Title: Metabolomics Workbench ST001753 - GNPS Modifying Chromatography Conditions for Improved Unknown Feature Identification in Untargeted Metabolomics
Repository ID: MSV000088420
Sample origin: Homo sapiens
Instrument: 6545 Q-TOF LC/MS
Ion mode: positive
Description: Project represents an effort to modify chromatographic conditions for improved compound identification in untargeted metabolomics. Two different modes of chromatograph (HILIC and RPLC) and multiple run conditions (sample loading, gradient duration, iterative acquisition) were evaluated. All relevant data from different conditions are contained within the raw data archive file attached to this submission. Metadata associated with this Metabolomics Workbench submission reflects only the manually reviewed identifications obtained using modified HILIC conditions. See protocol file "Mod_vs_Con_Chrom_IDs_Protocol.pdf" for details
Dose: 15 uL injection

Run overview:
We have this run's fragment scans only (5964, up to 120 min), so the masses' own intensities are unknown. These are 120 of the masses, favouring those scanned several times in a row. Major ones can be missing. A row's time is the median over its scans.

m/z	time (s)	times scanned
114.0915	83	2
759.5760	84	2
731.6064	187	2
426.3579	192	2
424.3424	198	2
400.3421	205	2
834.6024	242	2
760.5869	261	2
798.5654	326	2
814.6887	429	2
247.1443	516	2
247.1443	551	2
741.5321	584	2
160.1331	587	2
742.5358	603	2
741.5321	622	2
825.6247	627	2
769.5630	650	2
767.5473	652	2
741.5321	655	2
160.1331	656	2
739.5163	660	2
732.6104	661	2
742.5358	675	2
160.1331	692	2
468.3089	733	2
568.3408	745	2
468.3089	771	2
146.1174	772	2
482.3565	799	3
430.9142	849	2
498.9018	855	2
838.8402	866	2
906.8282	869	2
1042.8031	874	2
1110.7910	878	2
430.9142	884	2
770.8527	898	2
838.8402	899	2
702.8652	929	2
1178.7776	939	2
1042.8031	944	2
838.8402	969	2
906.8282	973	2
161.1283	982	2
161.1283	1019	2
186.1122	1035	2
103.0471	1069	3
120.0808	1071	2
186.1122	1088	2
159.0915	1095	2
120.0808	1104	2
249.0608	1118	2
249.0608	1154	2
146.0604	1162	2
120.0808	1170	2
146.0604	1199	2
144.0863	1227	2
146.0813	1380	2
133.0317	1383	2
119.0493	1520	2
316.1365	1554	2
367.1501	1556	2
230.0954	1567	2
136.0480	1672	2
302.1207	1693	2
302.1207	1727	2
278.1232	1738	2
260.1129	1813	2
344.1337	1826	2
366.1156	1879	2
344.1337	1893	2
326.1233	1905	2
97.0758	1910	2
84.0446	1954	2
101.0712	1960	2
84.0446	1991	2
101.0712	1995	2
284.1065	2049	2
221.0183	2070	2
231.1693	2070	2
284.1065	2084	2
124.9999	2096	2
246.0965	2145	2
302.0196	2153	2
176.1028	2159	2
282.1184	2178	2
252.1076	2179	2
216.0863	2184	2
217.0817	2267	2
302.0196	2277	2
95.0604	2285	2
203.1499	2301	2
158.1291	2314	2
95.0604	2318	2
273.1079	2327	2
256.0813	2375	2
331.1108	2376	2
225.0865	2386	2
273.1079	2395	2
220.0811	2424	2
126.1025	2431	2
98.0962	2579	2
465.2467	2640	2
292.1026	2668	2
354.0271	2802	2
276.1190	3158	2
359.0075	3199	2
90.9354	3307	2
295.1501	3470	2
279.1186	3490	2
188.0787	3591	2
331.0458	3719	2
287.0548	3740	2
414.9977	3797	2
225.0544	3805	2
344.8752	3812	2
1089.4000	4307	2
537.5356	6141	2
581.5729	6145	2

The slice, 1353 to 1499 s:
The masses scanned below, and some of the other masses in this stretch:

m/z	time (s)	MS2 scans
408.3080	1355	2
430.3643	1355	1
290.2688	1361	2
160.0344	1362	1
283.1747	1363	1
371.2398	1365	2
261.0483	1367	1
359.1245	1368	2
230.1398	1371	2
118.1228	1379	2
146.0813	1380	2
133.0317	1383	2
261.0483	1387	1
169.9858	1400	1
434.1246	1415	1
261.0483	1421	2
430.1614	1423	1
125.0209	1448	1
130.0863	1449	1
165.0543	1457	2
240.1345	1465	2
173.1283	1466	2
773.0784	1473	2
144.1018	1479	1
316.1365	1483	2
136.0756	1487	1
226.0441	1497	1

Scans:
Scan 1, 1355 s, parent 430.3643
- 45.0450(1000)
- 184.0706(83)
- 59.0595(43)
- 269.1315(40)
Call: Tentative formulas, best first: C23H48N3O4+ 0.58. The first would be C23H47N3O4 as [M+H]+.

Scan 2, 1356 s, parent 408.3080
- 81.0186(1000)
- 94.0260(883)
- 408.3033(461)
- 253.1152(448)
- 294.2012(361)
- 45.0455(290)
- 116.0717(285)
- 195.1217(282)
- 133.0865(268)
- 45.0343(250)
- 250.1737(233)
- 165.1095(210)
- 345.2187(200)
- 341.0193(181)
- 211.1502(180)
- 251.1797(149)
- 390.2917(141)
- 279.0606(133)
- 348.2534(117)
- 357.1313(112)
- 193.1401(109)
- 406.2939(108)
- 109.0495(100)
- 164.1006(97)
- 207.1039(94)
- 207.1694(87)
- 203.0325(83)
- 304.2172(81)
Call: Fragments with one fitting formula: 133.0865 C6H13O3+, 45.0343 C2H5O+.

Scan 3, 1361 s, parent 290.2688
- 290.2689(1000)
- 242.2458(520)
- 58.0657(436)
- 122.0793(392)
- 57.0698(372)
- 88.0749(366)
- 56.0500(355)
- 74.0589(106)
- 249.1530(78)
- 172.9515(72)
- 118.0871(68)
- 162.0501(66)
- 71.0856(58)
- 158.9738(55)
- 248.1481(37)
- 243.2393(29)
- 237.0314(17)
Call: Composition C16H36NO3+; not identified further. (p = 0.98). Likely class: Organonitrogen compounds. A better scan would help confirm this.
Assigned peaks: 290.2689: C16H36NO3+ precursor; 118.0871: C5H12NO2+; 88.0749: C4H10NO+; 71.0856: C5H11+; 58.0657: C3H8N+; 57.0698: C4H9+; 56.0500: C3H6N+

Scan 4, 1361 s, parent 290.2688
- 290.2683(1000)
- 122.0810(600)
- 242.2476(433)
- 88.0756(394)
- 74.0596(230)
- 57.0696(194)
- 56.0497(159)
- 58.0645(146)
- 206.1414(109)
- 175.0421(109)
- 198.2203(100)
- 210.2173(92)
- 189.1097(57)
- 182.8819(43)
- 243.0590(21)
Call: [M+H]+ of C16H35NO3; a weak lead is N,N-bis(2-hydroxyethyl)dodecan-1-amine oxide, CCCCCCCCCCCC[N+]([O-])(CCO)CCO or something close to it. (p = 0.53).
Assigned peaks: 290.2683: C16H36NO3+ precursor; 242.2476: C15H32NO+ (loss of CH4O2); 198.2203: C13H28N+ (loss of C3H8O3); 122.0810: C4H12NO3+; 88.0756: C4H10NO+; 74.0596: C3H8NO+; 58.0645: C3H8N+; 57.0696: C4H9+; 56.0497: C3H6N+

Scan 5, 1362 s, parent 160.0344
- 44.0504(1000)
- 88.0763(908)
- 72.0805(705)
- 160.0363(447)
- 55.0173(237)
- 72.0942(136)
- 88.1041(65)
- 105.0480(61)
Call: Fragments with one fitting formula: 55.0173 C3H3O+.

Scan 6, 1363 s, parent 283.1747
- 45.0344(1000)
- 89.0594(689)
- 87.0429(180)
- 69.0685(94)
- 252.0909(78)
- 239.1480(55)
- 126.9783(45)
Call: Composition C12H27O7+; not identified further. A better scan would help confirm this.

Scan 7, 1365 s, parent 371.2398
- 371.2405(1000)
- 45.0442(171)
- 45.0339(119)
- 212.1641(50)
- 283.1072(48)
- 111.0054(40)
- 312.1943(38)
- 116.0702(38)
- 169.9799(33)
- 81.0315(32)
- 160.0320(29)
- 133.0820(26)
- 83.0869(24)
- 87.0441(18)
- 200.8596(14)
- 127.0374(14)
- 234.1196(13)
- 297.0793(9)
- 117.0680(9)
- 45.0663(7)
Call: Fragments with one fitting formula: 116.0702 C5H10NO2+, 87.0441 C4H7O2+, 45.0339 C2H5O+.

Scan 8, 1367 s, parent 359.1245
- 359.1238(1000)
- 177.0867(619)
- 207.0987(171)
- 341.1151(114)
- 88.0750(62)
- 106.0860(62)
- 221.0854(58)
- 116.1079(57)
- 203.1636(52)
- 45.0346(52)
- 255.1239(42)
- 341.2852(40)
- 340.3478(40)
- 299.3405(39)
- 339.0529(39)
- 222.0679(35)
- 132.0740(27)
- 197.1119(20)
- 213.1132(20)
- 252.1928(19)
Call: Fragments with one fitting formula: 106.0860 C4H12NO2+, 88.0750 C4H10NO+.

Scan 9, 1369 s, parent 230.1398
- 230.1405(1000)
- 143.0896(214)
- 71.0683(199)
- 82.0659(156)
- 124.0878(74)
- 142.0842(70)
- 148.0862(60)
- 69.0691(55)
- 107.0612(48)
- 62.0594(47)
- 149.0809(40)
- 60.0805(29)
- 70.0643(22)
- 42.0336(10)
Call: Tentative composition C12H16N5+. A better scan would help confirm this.

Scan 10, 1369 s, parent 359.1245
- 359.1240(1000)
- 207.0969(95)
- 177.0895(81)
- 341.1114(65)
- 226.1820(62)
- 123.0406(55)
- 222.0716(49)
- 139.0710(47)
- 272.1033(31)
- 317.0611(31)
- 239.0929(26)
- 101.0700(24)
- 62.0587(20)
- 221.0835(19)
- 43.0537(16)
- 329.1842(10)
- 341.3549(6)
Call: Fragments with one fitting formula: 101.0700 C4H9N2O+, 43.0537 C3H7+.

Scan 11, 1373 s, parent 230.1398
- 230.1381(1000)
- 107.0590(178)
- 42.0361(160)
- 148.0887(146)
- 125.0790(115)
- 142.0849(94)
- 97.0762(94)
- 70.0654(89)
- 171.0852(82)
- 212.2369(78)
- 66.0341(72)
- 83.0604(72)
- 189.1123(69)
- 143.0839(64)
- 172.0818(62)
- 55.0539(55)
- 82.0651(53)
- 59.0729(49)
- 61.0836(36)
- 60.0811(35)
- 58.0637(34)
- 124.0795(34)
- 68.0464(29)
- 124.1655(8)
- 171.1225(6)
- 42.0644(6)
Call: Fragments with one fitting formula: 97.0762 C5H9N2+, 83.0604 C4H7N2+, 82.0651 C5H8N+, 70.0654 C4H8N+, 66.0341 C4H4N+, 60.0811 C3H10N+, 55.0539 C4H7+.

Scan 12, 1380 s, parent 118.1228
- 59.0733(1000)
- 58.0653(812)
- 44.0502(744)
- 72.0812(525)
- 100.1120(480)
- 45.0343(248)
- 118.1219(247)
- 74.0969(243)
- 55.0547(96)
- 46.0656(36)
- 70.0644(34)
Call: [M+H]+ of C6H15NO, probably N,N-Diethylethanolamine, CCN(CC)CCO. (p = 0.80).
Assigned peaks: 118.1219: C6H16NO+ precursor; 100.1120: C6H14N+ (loss of H2O); 74.0969: C4H12N+ (loss of C2H4O); 72.0812: C4H10N+ (loss of C2H6O); 58.0653: C3H8N+ (loss of C3H8O); 55.0547: C4H7+; 45.0343: C2H5O+ (loss of C4H11N); 44.0502: C2H6N+ (loss of C4H10O)
Chance of each structure for C6H15NO [M+H]+: N,N-Diethylethanolamine, CCN(CC)CCO: 0.80; none of these: 0.20

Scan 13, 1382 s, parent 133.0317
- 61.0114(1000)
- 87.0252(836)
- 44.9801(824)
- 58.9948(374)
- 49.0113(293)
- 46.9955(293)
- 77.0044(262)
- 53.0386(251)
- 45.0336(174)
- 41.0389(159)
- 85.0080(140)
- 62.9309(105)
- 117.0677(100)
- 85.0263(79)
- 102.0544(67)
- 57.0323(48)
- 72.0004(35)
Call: Ion C5H9O2S+, likely [M+H]+ of C5H8O2S; structure open. (p = 0.95).
Assigned peaks: 87.0252: C4H7S+ (loss of CH2O2); 61.0114: C2H5S+ (loss of C3H4O2); 58.9948: C2H3S+ (loss of C3H6O2); 53.0386: C4H5+ (loss of CH4O2S); 49.0113: CH5S+ (loss of C4H4O2); 46.9955: CH3S+ (loss of C4H6O2); 45.0336: C2H5O+ (loss of C3H4OS); 44.9801: CHS+ (loss of C4H8O2); 41.0389: C3H5+ (loss of C2H4O2S)
Chance of each structure for C5H8O2S [M+H]+: 3-methylsulfanyloxolan-2-one, CSC1CCOC1=O: 0.23; none of these: 0.77

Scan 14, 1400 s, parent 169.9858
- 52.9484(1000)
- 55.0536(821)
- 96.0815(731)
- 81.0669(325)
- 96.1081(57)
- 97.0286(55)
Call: No annotation.

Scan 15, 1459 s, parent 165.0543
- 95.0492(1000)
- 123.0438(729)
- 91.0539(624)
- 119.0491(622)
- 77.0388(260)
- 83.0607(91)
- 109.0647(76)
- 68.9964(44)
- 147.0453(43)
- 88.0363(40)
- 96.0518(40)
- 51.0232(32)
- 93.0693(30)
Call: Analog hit: Tropic acid | O=C(O)C(CO)c1ccccc1 | [M+H-H2O]+ | delta +15.9949 | +O. That gives C9H9O3+. Suggests an extra oxygen (hydroxylated or oxidized form). Treat the relationship as a lead only.
Assigned peaks: 123.0438: C7H7O2+ (loss of C2H2O); 119.0491: C8H7O+ (loss of CH2O2); 109.0647: C7H9O+ (loss of C2O2); 95.0492: C6H7O+ (loss of C3H2O2); 93.0693: C7H9+ (loss of C2O3); 91.0539: C7H7+ (loss of C2H2O3); 77.0388: C6H5+ (loss of C3H4O3)

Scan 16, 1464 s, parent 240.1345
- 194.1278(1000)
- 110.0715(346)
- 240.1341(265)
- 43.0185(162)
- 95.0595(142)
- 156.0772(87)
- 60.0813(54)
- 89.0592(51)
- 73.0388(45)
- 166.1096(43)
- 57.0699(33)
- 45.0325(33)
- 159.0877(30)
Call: Ion C11H18N3O3+, likely [M+H]+ of C11H17N3O3; structure open. (p = 0.97).
Assigned peaks: 240.1341: C11H18N3O3+ precursor; 194.1278: C10H16N3O+ (loss of CH2O2); 156.0772: C6H10N3O2+ (loss of C5H8O); 110.0715: C5H8N3+; 95.0595: C5H7N2+; 73.0388: C2H5N2O+; 60.0813: C3H10N+; 43.0185: C2H3O+

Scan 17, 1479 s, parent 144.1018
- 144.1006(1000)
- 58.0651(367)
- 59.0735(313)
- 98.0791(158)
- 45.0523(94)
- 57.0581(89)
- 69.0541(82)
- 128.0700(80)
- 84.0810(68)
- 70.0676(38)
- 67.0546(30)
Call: Composition C7H14NO2+; not identified further. A better scan would help confirm this. (p = 0.90).
Assigned peaks: 144.1006: C7H14NO2+ precursor; 128.0700: C6H10NO2+ (loss of CH4); 84.0810: C5H10N+ (loss of C2H4O2); 67.0546: C5H7+ (loss of C2H7NO2); 58.0651: C3H8N+ (loss of C4H6O2)

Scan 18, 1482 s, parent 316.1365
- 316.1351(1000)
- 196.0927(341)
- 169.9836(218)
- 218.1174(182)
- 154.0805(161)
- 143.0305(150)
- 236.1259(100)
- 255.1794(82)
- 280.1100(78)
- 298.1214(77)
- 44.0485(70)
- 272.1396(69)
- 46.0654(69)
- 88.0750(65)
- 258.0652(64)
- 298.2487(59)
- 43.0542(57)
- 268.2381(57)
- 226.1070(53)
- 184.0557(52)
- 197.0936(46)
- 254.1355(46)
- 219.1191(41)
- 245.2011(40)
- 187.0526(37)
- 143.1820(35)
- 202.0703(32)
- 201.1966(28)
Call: Composition C12H23NNaO7+; not identified further. A better scan would help confirm this.

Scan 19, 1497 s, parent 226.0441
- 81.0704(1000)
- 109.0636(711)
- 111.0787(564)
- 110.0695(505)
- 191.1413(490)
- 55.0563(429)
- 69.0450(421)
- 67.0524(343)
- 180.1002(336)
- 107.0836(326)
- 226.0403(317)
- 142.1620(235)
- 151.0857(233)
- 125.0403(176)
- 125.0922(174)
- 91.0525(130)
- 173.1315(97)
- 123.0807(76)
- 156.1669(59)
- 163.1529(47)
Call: Fragments with one fitting formula: 69.0450 C3H5N2+.

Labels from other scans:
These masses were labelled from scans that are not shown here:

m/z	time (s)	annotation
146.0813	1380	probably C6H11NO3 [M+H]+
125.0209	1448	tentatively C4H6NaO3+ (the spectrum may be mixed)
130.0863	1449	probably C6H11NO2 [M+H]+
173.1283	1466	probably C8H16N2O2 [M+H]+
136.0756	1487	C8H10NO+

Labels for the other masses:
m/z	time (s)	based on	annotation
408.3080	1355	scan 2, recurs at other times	no label (perhaps background, or a peak's tail)
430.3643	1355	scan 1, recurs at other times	no label (perhaps background, or a peak's tail)
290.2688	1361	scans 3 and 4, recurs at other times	tentatively N,N-bis(2-hydroxyethyl)dodecan-1-amine oxide or an isomer, C16H35NO3 [M+H]+, usually a lab contaminant (perhaps background, or a peak's tail)
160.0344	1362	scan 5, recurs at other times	no label (perhaps background, or a peak's tail)
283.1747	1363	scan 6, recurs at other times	probably C12H27O7+ (perhaps background, or a peak's tail)
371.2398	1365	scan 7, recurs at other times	no label (perhaps background, or a peak's tail)
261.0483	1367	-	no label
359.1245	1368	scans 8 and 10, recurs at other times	no label (perhaps background, or a peak's tail)
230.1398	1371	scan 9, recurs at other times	tentatively C12H16N5+ (perhaps background, or a peak's tail)
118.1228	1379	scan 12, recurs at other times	likely N,N-Diethylethanolamine, C6H15NO [M+H]+, usually a lab contaminant (perhaps background, or a peak's tail)
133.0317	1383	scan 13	probably C5H8O2S [M+H]+
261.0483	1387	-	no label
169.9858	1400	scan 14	no label
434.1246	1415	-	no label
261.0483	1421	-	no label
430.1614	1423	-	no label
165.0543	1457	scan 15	C9H9O3+
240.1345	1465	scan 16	probably C11H17N3O3 [M+H]+
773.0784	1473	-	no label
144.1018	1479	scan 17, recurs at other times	probably C7H14NO2+ (perhaps background, or a peak's tail)
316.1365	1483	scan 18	probably C12H23NNaO7+
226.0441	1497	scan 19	no label